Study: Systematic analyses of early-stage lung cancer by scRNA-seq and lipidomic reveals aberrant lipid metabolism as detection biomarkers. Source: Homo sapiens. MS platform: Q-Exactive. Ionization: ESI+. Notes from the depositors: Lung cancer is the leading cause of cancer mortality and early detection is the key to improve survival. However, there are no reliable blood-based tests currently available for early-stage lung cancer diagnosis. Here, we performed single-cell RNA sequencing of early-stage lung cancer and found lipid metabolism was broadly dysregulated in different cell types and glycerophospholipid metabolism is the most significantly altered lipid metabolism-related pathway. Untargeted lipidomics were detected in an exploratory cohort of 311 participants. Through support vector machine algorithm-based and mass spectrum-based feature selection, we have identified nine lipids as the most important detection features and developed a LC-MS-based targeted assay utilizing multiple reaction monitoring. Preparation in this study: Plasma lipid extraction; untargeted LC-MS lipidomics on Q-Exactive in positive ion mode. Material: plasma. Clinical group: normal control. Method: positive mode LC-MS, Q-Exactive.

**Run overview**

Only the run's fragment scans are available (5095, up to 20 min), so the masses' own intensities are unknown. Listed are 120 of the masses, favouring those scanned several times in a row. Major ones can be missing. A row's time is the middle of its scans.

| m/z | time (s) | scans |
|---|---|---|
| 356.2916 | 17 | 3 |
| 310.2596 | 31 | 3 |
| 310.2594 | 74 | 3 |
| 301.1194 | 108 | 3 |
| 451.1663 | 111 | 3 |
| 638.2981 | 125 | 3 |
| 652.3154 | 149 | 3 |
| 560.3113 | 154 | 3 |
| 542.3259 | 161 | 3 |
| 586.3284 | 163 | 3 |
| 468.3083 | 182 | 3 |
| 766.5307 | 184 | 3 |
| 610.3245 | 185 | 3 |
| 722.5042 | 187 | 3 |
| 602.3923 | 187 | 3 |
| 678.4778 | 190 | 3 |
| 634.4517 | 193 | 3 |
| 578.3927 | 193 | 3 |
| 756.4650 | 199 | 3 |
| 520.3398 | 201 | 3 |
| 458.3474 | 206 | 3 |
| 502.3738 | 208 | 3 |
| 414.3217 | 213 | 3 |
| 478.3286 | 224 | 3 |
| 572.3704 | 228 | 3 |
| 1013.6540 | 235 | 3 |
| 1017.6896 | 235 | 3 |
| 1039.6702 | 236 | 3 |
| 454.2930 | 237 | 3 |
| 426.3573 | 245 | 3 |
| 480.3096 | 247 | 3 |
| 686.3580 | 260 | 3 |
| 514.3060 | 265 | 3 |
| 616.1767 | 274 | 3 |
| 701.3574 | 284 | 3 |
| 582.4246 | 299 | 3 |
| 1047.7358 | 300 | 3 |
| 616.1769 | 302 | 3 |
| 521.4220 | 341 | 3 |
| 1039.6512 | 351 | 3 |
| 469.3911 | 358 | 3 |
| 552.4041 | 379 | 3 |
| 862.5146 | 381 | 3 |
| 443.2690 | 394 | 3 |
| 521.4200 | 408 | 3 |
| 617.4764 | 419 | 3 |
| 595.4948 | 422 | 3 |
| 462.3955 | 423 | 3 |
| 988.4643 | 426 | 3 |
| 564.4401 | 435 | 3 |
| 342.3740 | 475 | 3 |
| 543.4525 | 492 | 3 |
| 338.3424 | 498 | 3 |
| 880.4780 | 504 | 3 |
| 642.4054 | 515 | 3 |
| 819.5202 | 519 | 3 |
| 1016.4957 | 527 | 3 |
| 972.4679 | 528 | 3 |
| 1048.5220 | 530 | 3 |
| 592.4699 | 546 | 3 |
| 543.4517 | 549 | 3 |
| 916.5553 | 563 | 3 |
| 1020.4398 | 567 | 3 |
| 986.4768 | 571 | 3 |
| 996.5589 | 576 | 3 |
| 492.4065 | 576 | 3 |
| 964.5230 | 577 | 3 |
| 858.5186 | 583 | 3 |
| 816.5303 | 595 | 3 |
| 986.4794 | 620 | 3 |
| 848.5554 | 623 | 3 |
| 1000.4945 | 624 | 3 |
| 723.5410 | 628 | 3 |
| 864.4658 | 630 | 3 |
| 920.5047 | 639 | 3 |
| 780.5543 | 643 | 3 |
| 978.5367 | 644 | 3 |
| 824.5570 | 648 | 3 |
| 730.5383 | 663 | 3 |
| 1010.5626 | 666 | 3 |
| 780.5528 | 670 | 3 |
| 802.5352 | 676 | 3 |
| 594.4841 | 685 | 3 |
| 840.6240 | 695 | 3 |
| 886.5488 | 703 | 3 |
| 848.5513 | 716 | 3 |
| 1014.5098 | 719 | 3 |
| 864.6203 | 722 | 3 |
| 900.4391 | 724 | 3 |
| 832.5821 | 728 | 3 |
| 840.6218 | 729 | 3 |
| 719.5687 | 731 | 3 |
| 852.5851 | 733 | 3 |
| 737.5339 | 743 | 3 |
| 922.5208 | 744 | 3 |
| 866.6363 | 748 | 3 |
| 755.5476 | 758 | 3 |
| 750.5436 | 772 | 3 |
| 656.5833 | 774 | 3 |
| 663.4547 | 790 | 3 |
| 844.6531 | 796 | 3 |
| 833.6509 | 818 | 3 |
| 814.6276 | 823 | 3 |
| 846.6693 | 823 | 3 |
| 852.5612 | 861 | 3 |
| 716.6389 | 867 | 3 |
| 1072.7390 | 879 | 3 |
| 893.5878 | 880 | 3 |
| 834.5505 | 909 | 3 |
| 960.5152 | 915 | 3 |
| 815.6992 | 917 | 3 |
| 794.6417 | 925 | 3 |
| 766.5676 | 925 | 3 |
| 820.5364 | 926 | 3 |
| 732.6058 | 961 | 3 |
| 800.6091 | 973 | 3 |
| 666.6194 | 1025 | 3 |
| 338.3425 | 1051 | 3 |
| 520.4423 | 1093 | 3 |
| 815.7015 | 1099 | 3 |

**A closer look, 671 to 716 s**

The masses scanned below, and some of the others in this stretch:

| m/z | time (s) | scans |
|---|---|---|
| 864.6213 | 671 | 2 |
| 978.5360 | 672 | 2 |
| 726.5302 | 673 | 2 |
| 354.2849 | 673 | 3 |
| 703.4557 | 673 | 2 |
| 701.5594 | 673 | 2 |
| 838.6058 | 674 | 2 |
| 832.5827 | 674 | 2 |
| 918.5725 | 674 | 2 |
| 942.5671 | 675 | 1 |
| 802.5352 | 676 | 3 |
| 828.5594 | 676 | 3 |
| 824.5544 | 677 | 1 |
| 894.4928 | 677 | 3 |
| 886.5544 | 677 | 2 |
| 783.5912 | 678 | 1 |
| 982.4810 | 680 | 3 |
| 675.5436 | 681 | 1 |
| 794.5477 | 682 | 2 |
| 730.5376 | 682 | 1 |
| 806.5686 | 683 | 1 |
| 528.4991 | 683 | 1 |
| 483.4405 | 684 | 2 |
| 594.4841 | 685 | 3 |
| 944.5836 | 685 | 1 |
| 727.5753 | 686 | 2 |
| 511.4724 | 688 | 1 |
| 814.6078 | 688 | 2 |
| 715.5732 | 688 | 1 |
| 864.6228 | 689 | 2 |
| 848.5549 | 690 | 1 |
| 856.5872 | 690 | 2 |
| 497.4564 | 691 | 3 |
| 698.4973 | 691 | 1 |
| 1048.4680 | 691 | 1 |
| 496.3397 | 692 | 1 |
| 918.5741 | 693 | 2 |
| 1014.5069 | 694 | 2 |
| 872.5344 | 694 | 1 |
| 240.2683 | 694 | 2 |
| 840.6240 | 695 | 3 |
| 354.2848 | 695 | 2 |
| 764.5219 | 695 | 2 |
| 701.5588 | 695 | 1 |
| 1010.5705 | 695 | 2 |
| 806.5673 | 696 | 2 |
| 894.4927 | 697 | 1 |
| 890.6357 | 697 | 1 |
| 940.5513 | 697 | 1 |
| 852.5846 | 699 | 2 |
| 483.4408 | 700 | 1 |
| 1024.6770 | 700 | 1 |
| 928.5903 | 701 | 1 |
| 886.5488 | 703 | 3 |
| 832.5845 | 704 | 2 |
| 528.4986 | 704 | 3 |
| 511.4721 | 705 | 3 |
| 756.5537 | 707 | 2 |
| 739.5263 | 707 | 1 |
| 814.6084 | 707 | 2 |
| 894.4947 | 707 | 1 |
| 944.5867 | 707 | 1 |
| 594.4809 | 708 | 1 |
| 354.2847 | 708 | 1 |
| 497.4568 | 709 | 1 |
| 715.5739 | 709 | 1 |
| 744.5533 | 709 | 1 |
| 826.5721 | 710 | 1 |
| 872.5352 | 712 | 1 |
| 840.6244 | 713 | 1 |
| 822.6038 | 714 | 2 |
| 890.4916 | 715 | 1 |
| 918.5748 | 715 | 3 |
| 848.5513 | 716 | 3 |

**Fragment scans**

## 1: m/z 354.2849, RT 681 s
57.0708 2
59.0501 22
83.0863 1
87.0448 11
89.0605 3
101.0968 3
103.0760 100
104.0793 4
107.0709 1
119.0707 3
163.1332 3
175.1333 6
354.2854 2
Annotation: C17H40NO6+; most likely C17H36O6 as [M+NH4]+. No structure assigned. Confidence 0.95.
Ranked candidates for C17H36O6 [M+NH4]+:
- CCCCOCCOCCOCOCCOCCOCCCC 0.42
- not listed 0.58
Peak formulas, by exact mass:
- 59.0501 C3H7O+
- 87.0448 C4H7O2+
- 103.0760 C5H11O2+
- 175.1333 C9H19O3+
- 354.2854 C17H40NO6+ precursor

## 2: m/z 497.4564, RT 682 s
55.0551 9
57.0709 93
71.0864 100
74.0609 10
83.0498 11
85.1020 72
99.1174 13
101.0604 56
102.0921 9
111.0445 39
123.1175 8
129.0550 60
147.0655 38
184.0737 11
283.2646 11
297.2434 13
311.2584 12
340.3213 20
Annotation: The ion is C31H61O4+. Confidence 0.99.
Peak formulas, by exact mass:
- 55.0551 C4H7+
- 57.0709 C4H9+
- 71.0864 C5H11+
- 83.0498 C5H7O+
- 85.1020 C6H13+
- 99.1174 C7H15+
- 101.0604 C5H9O2+
- 111.0445 C6H7O2+
- 123.1175 C9H15+
- 129.0550 C6H9O3+
- 147.0655 C6H11O4+
- 283.2646 C18H35O2+
- 297.2434 C18H33O3+
- 311.2584 C19H35O3+

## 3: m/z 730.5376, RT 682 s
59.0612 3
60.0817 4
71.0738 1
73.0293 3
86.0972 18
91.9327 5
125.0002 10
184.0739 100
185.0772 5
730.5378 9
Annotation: Fragments are those of a phosphatidylcholine. Mass fits PC 32:2, C40H76NO8P, as [M+H]+.
Peak formulas, by exact mass:
- 86.0972 C5H12N+
- 125.0002 C2H6O4P+
- 730.5378 C40H77NO8P+ precursor

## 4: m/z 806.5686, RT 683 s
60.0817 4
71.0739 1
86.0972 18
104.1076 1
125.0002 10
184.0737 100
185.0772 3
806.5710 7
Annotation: [M+H]+ of PC 38:6, C46H80NO8P (rule-based lipid annotation).
Peak formulas, by exact mass:
- 86.0972 C5H12N+
- 125.0002 C2H6O4P+
- 806.5710 C46H81NO8P+ precursor

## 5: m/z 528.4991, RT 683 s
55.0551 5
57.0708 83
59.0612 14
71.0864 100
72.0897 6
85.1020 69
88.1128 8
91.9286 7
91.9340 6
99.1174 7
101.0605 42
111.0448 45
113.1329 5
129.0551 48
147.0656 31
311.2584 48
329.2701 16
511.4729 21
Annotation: The ion is C32H66NO4+. Confidence 0.95.
Peak formulas, by exact mass:
- 55.0551 C4H7+
- 57.0708 C4H9+
- 71.0864 C5H11+
- 85.1020 C6H13+
- 99.1174 C7H15+
- 101.0605 C5H9O2+
- 111.0448 C6H7O2+
- 113.1329 C8H17+
- 129.0551 C6H9O3+
- 147.0656 C6H11O4+
- 329.2701 C19H37O4+
- 511.4729 C32H63O4+ loss of NH3

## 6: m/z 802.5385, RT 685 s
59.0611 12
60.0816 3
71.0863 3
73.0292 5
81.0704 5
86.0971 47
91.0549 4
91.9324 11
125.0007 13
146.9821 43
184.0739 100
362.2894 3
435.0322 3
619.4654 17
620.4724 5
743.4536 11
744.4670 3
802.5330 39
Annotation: The ion is C44H78NNaO8P+. Confidence 0.97. Likely class: Glycerophospholipids.
Peak formulas, by exact mass:
- 73.0292 C3H5O2+
- 81.0704 C6H9+
- 86.0971 C5H12N+
- 91.0549 C7H7+
- 146.9821 C2H5NaO4P+
- 802.5330 C44H78NNaO8P+ precursor

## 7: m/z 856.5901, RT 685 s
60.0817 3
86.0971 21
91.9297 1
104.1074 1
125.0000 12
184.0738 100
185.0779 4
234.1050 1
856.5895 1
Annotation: phosphatidylcholine; PC 42:9; C50H82NO8P; [M+H]+.
Peak formulas, by exact mass:
- 86.0971 C5H12N+
- 125.0000 C2H6O4P+
- 856.5895 C50H83NO8P+ precursor

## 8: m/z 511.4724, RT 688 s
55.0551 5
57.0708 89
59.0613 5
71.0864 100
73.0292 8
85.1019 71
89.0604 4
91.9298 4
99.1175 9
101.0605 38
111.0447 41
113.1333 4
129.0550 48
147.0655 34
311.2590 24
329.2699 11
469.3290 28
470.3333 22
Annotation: The ion is C32H63O4+. Confidence 0.99.
Peak formulas, by exact mass:
- 55.0551 C4H7+
- 57.0708 C4H9+
- 71.0864 C5H11+
- 73.0292 C3H5O2+
- 85.1019 C6H13+
- 99.1175 C7H15+
- 101.0605 C5H9O2+
- 111.0447 C6H7O2+
- 113.1333 C8H17+
- 129.0550 C6H9O3+
- 147.0655 C6H11O4+
- 311.2590 C19H35O3+
- 329.2699 C19H37O4+

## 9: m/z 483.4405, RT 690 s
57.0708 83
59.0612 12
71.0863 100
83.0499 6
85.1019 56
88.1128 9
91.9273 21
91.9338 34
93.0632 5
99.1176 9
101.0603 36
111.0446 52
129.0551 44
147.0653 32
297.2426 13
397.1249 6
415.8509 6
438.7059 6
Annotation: C30H59O4+; most likely C30H58O4 as [M+H]+. No structure assigned. Confidence 0.97.
Ranked candidates for C30H58O4 [M+H]+:
- bis(10-methylundecyl) hexanedioate, CC(C)CCCCCCCCCOC(=O)CCCCC(=O)OCCCCCCCCCC(C)C 0.24
- didodecyl hexanedioate, CCCCCCCCCCCCOC(=O)CCCCC(=O)OCCCCCCCCCCCC 0.09
- bis(2-ethyldecyl) hexanedioate, CCCCCCCCC(CC)COC(=O)CCCCC(=O)OCC(CC)CCCCCCCC 0.05
- bis(2-butyloctyl) hexanedioate, CCCCCCC(CCCC)COC(=O)CCCCC(=O)OCC(CCCC)CCCCCC 0.04
- not listed 0.58
Peak formulas, by exact mass:
- 57.0708 C4H9+
- 71.0863 C5H11+
- 83.0499 C5H7O+
- 85.1019 C6H13+
- 99.1176 C7H15+
- 101.0603 C5H9O2+
- 111.0446 C6H7O2+
- 129.0551 C6H9O3+
- 147.0653 C6H11O4+
- 297.2426 C18H33O3+

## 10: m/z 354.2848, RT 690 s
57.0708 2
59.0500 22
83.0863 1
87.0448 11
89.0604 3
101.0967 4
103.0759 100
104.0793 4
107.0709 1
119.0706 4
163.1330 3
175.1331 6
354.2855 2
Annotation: C17H40NO6+; most likely C17H36O6 as [M+NH4]+. No structure assigned. Confidence 0.95. Likely class: Organooxygen compounds.
Ranked candidates for C17H36O6 [M+NH4]+:
- CCCCOCCOCCOCOCCOCCOCCCC 0.42
- not listed 0.58
Peak formulas, by exact mass:
- 59.0500 C3H7O+
- 87.0448 C4H7O2+
- 103.0759 C5H11O2+
- 175.1331 C9H19O3+
- 354.2855 C17H40NO6+ precursor

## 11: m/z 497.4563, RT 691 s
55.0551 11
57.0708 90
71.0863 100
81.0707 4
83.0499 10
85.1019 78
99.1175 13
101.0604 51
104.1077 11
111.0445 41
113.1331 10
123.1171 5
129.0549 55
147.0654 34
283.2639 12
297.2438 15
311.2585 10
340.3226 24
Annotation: The ion is C31H61O4+. Confidence 0.99.
Peak formulas, by exact mass:
- 55.0551 C4H7+
- 57.0708 C4H9+
- 71.0863 C5H11+
- 81.0707 C6H9+
- 83.0499 C5H7O+
- 85.1019 C6H13+
- 99.1175 C7H15+
- 101.0604 C5H9O2+
- 111.0445 C6H7O2+
- 113.1331 C8H17+
- 123.1171 C9H15+
- 129.0549 C6H9O3+
- 147.0654 C6H11O4+
- 283.2639 C18H35O2+
- 297.2438 C18H33O3+
- 311.2585 C19H35O3+

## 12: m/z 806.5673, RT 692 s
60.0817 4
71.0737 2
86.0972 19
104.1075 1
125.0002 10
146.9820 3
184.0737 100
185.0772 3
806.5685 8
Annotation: Lipid PC 38:6 (C46H80NO8P, [M+H]+); chains and positions are not fixed. Confidence 0.99.
Peak formulas, by exact mass:
- 86.0972 C5H12N+
- 125.0002 C2H6O4P+
- 806.5685 C46H81NO8P+ precursor

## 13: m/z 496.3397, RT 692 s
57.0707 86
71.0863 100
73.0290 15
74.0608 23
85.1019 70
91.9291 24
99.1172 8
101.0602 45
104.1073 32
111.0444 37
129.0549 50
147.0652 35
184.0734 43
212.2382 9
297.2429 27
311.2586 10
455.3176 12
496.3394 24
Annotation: Lipid: LPC 16:0 (C24H50NO7P, [M+H]+).
Peak formulas, by exact mass:
- 57.0707 C4H9+
- 71.0863 C5H11+
- 73.0290 C3H5O2+
- 74.0608 C3H8NO+
- 85.1019 C6H13+
- 99.1172 C7H15+
- 101.0602 C5H9O2+
- 104.1073 C5H14NO+
- 111.0444 C6H7O2+
- 129.0549 C6H9O3+
- 147.0652 C6H11O4+
- 212.2382 C14H30N+
- 297.2429 C18H33O3+
- 311.2586 C19H35O3+
- 455.3176 C22H48O7P+ loss of C2H3N
- 496.3394 C24H51NO7P+ precursor

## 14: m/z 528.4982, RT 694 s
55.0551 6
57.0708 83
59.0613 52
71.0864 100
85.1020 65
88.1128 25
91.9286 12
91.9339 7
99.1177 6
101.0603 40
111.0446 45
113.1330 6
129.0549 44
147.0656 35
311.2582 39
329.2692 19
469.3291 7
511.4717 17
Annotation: The ion is C32H66NO4+. Confidence 0.95.
Peak formulas, by exact mass:
- 55.0551 C4H7+
- 57.0708 C4H9+
- 71.0864 C5H11+
- 85.1020 C6H13+
- 99.1177 C7H15+
- 101.0603 C5H9O2+
- 111.0446 C6H7O2+
- 113.1330 C8H17+
- 129.0549 C6H9O3+
- 147.0656 C6H11O4+
- 329.2692 C19H37O4+
- 511.4717 C32H63O4+ loss of NH3

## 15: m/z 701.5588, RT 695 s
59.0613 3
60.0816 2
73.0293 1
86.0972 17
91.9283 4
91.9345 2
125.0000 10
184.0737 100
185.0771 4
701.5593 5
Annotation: SM 34:2;O2, C39H77N2O6P, [M+H]+; sphingomyelin by its class-specific fragments.
Peak formulas, by exact mass:
- 86.0972 C5H12N+
- 701.5593 C39H78N2O6P+ precursor

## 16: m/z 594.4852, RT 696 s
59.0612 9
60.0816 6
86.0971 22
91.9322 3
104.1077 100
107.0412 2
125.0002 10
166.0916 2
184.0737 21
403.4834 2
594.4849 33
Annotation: The ion is C32H69NO6P+. Confidence 1.00. Likely class: Glycerophospholipids.
Peak formulas, by exact mass:
- 60.0816 C3H10N+
- 86.0971 C5H12N+
- 104.1077 C5H14NO+
- 125.0002 C2H6O4P+
- 594.4849 C32H69NO6P+ precursor

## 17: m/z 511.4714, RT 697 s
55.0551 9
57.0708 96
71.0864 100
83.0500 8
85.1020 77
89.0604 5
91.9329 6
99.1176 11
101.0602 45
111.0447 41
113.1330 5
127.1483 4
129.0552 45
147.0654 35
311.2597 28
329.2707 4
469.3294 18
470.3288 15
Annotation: The ion is C32H63O4+. Confidence 0.99.
Peak formulas, by exact mass:
- 55.0551 C4H7+
- 57.0708 C4H9+
- 71.0864 C5H11+
- 83.0500 C5H7O+
- 85.1020 C6H13+
- 99.1176 C7H15+
- 101.0602 C5H9O2+
- 111.0447 C6H7O2+
- 113.1330 C8H17+
- 127.1483 C9H19+
- 129.0552 C6H9O3+
- 147.0654 C6H11O4+
- 311.2597 C19H35O3+

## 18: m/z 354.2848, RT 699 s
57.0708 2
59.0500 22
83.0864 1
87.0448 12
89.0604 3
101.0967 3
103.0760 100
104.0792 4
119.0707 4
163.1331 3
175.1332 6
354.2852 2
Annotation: C17H40NO6+; most likely C17H36O6 as [M+NH4]+. No structure assigned. Confidence 0.95. Likely class: Organooxygen compounds.
Ranked candidates for C17H36O6 [M+NH4]+:
- CCCCOCCOCCOCOCCOCCOCCCC 0.42
- not listed 0.58
Peak formulas, by exact mass:
- 59.0500 C3H7O+
- 87.0448 C4H7O2+
- 103.0760 C5H11O2+
- 175.1332 C9H19O3+
- 354.2852 C17H40NO6+ precursor

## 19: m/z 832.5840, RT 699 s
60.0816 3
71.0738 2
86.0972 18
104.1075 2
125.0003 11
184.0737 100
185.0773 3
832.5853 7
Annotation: PC 40:7, C48H82NO8P, [M+H]+; phosphatidylcholine by its class-specific fragments.
Peak formulas, by exact mass:
- 86.0972 C5H12N+
- 125.0003 C2H6O4P+
- 832.5853 C48H83NO8P+ precursor

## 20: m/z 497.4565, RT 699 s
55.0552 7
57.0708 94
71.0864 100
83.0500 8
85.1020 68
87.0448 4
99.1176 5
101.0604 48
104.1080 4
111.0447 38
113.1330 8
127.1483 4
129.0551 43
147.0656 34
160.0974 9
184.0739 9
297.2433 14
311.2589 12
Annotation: The ion is C31H61O4+. Confidence 0.99.
Peak formulas, by exact mass:
- 55.0552 C4H7+
- 57.0708 C4H9+
- 71.0864 C5H11+
- 83.0500 C5H7O+
- 85.1020 C6H13+
- 99.1176 C7H15+
- 101.0604 C5H9O2+
- 111.0447 C6H7O2+
- 113.1330 C8H17+
- 127.1483 C9H19+
- 129.0551 C6H9O3+
- 147.0656 C6H11O4+
- 297.2433 C18H33O3+
- 311.2589 C19H35O3+

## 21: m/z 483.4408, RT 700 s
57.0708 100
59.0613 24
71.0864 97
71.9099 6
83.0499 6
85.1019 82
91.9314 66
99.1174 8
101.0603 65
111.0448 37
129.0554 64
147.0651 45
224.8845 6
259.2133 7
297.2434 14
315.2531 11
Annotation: C30H59O4+; most likely C30H58O4 as [M+H]+. No structure assigned. Confidence 0.97. Likely class: Fatty Acyls.
Ranked candidates for C30H58O4 [M+H]+:
- bis(10-methylundecyl) hexanedioate, CC(C)CCCCCCCCCOC(=O)CCCCC(=O)OCCCCCCCCCC(C)C 0.24
- didodecyl hexanedioate, CCCCCCCCCCCCOC(=O)CCCCC(=O)OCCCCCCCCCCCC 0.09
- bis(2-ethyldecyl) hexanedioate, CCCCCCCCC(CC)COC(=O)CCCCC(=O)OCC(CC)CCCCCCCC 0.05
- bis(2-butyloctyl) hexanedioate, CCCCCCC(CCCC)COC(=O)CCCCC(=O)OCC(CCCC)CCCCCC 0.04
- not listed 0.58
Peak formulas, by exact mass:
- 57.0708 C4H9+
- 71.0864 C5H11+
- 83.0499 C5H7O+
- 85.1019 C6H13+
- 99.1174 C7H15+
- 101.0603 C5H9O2+
- 111.0448 C6H7O2+
- 129.0554 C6H9O3+
- 147.0651 C6H11O4+
- 297.2434 C18H33O3+
- 315.2531 C18H35O4+

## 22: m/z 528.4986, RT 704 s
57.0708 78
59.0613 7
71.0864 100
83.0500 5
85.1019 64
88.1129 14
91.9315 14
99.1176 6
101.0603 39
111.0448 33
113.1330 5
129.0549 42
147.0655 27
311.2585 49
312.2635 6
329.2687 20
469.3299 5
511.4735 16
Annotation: The ion is C32H66NO4+. Confidence 1.00. Likely class: Fatty Acyls.
Peak formulas, by exact mass:
- 57.0708 C4H9+
- 71.0864 C5H11+
- 83.0500 C5H7O+
- 85.1019 C6H13+
- 99.1176 C7H15+
- 101.0603 C5H9O2+
- 111.0448 C6H7O2+
- 113.1330 C8H17+
- 129.0549 C6H9O3+
- 147.0655 C6H11O4+
- 329.2687 C19H37O4+
- 511.4735 C32H63O4+ loss of NH3

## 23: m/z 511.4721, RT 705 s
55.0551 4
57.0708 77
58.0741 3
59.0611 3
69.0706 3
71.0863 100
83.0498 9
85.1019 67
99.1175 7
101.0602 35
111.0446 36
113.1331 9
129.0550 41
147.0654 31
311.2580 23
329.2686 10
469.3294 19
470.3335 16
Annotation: The ion is C32H63O4+. Confidence 0.99.
Peak formulas, by exact mass:
- 55.0551 C4H7+
- 57.0708 C4H9+
- 71.0863 C5H11+
- 83.0498 C5H7O+
- 85.1019 C6H13+
- 99.1175 C7H15+
- 101.0602 C5H9O2+
- 111.0446 C6H7O2+
- 113.1331 C8H17+
- 129.0550 C6H9O3+
- 147.0654 C6H11O4+
- 311.2580 C19H35O3+
- 329.2686 C19H37O4+

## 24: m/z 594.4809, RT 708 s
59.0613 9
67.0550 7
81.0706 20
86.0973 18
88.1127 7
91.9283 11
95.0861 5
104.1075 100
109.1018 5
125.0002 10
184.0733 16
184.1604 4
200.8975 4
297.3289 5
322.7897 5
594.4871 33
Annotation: C32H69NO6P+; most likely C32H68NO6P as [M+H]+. No structure assigned. Confidence 0.89. Likely class: Glycerophospholipids.
Peak formulas, by exact mass:
- 67.0550 C5H7+
- 81.0706 C6H9+
- 86.0973 C5H12N+
- 88.1127 C5H14N+
- 95.0861 C7H11+
- 104.1075 C5H14NO+
- 109.1018 C8H13+
- 125.0002 C2H6O4P+
- 594.4871 C32H69NO6P+ precursor

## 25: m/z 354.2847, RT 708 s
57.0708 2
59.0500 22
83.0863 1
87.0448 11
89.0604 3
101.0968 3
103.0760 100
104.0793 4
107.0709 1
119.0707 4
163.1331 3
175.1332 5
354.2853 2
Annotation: C17H40NO6+; most likely C17H36O6 as [M+NH4]+. No structure assigned. Confidence 0.95.
Ranked candidates for C17H36O6 [M+NH4]+:
- CCCCOCCOCCOCOCCOCCOCCCC 0.42
- not listed 0.58
Peak formulas, by exact mass:
- 59.0500 C3H7O+
- 87.0448 C4H7O2+
- 103.0760 C5H11O2+
- 175.1332 C9H19O3+
- 354.2853 C17H40NO6+ precursor

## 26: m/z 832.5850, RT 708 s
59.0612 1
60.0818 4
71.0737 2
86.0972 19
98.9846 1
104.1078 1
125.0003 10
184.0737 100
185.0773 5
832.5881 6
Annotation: Level 3: PC 40:7 | C48H82NO8P | [M+H]+.
Peak formulas, by exact mass:
- 86.0972 C5H12N+
- 125.0003 C2H6O4P+
- 832.5881 C48H83NO8P+ precursor

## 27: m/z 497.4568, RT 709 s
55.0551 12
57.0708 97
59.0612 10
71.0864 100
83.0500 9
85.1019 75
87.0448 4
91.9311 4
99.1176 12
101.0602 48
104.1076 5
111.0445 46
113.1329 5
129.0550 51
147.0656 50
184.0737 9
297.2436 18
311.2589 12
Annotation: The ion is C31H61O4+. Confidence 0.99.
Peak formulas, by exact mass:
- 55.0551 C4H7+
- 57.0708 C4H9+
- 71.0864 C5H11+
- 83.0500 C5H7O+
- 85.1019 C6H13+
- 99.1176 C7H15+
- 101.0602 C5H9O2+
- 111.0445 C6H7O2+
- 113.1329 C8H17+
- 129.0550 C6H9O3+
- 147.0656 C6H11O4+
- 297.2436 C18H33O3+
- 311.2589 C19H35O3+

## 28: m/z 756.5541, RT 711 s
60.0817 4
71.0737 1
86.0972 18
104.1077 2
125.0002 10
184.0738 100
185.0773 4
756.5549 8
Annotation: Fragments are those of a phosphatidylcholine. Mass fits PC 34:3, C42H78NO8P, as [M+H]+. Sum composition; the individual chains are not resolved.
Peak formulas, by exact mass:
- 86.0972 C5H12N+
- 125.0002 C2H6O4P+
- 756.5549 C42H79NO8P+ precursor

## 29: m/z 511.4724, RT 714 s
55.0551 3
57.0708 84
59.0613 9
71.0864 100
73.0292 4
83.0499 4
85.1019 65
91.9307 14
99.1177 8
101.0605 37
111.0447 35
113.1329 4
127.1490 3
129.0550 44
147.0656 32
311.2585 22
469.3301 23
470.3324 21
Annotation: The ion is C32H63O4+. Confidence 0.99.
Peak formulas, by exact mass:
- 57.0708 C4H9+
- 71.0864 C5H11+
- 85.1019 C6H13+
- 99.1177 C7H15+
- 101.0605 C5H9O2+
- 111.0447 C6H7O2+
- 129.0550 C6H9O3+
- 147.0656 C6H11O4+
- 311.2585 C19H35O3+

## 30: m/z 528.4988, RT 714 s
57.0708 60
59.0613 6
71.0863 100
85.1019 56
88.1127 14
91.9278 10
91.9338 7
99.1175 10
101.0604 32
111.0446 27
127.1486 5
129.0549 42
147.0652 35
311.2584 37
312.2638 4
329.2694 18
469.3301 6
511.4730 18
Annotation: The ion is C32H66NO4+. Confidence 1.00. Likely class: Fatty Acyls.
Peak formulas, by exact mass:
- 57.0708 C4H9+
- 71.0863 C5H11+
- 85.1019 C6H13+
- 99.1175 C7H15+
- 101.0604 C5H9O2+
- 111.0446 C6H7O2+
- 127.1486 C9H19+
- 129.0549 C6H9O3+
- 147.0652 C6H11O4+
- 329.2694 C19H37O4+
- 511.4730 C32H63O4+ loss of NH3

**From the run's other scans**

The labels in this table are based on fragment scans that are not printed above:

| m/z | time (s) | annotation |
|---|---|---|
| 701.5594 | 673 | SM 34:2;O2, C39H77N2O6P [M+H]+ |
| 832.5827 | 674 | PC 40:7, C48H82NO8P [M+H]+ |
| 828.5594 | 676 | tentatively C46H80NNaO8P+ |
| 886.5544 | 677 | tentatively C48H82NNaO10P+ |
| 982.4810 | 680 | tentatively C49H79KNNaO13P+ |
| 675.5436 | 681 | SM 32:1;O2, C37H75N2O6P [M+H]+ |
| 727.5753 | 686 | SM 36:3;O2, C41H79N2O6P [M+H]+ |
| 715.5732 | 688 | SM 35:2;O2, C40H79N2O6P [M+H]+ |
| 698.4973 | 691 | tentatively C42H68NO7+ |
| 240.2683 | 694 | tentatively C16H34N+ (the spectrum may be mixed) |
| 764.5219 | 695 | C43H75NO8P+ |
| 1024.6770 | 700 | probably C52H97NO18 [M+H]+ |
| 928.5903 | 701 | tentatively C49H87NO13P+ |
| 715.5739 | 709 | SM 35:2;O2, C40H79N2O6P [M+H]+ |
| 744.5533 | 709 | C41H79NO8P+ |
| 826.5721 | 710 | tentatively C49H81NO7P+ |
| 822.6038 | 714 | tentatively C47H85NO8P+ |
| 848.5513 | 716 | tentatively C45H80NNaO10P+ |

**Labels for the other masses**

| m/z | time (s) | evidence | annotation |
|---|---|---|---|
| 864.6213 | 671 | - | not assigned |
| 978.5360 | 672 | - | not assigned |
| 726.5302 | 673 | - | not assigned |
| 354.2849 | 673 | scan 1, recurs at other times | probably C17H36O6 [M+NH4]+ (perhaps background, or a peak's tail) |
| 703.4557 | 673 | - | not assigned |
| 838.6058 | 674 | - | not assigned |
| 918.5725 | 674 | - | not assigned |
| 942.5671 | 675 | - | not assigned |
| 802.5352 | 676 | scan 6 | C44H78NNaO8P+ |
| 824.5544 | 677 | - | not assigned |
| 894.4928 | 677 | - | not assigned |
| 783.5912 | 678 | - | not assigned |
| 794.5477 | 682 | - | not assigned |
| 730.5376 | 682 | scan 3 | PC 32:2, C40H76NO8P [M+H]+ |
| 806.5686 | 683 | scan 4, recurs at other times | PC 38:6, C46H80NO8P [M+H]+ (perhaps background, or a peak's tail) |
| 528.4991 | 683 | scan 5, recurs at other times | C32H66NO4+ (perhaps background, or a peak's tail) |
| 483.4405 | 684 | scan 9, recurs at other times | probably C30H58O4 [M+H]+ (perhaps background, or a peak's tail) |
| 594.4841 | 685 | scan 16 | C32H69NO6P+ |
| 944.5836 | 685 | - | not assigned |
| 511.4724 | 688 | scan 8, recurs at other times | C32H63O4+ (perhaps background, or a peak's tail) |
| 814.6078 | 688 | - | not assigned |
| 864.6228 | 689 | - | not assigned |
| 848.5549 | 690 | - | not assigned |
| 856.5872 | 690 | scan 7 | PC 42:9, C50H82NO8P [M+H]+ |
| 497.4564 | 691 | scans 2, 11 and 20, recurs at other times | C31H61O4+ (perhaps background, or a peak's tail) |
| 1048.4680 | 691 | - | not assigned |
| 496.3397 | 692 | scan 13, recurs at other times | LPC 16:0, C24H50NO7P [M+H]+ (perhaps background, or a peak's tail) |
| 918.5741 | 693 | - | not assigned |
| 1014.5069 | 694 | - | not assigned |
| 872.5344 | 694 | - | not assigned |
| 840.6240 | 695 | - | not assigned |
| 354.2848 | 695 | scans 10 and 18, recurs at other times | probably C17H36O6 [M+NH4]+ (perhaps background, or a peak's tail) |
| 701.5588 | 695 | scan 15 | SM 34:2;O2, C39H77N2O6P [M+H]+ |
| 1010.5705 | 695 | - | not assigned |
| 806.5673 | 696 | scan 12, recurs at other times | PC 38:6, C46H80NO8P [M+H]+ (perhaps background, or a peak's tail) |
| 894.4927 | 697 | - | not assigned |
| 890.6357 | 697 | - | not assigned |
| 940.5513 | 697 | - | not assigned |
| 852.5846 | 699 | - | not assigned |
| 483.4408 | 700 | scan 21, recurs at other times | probably C30H58O4 [M+H]+ (perhaps background, or a peak's tail) |
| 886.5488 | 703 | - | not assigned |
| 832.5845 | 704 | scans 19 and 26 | PC 40:7, C48H82NO8P [M+H]+ |
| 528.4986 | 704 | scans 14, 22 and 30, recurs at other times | C32H66NO4+ (perhaps background, or a peak's tail) |
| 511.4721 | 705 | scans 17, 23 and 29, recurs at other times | C32H63O4+ (perhaps background, or a peak's tail) |
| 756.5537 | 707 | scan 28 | PC 34:3, C42H78NO8P [M+H]+ |
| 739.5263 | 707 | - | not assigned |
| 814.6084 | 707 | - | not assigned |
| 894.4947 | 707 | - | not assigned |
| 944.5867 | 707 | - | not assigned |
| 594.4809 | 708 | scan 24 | probably C32H68NO6P [M+H]+ |
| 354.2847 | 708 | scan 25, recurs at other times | probably C17H36O6 [M+NH4]+ (perhaps background, or a peak's tail) |
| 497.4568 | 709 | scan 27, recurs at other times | C31H61O4+ (perhaps background, or a peak's tail) |
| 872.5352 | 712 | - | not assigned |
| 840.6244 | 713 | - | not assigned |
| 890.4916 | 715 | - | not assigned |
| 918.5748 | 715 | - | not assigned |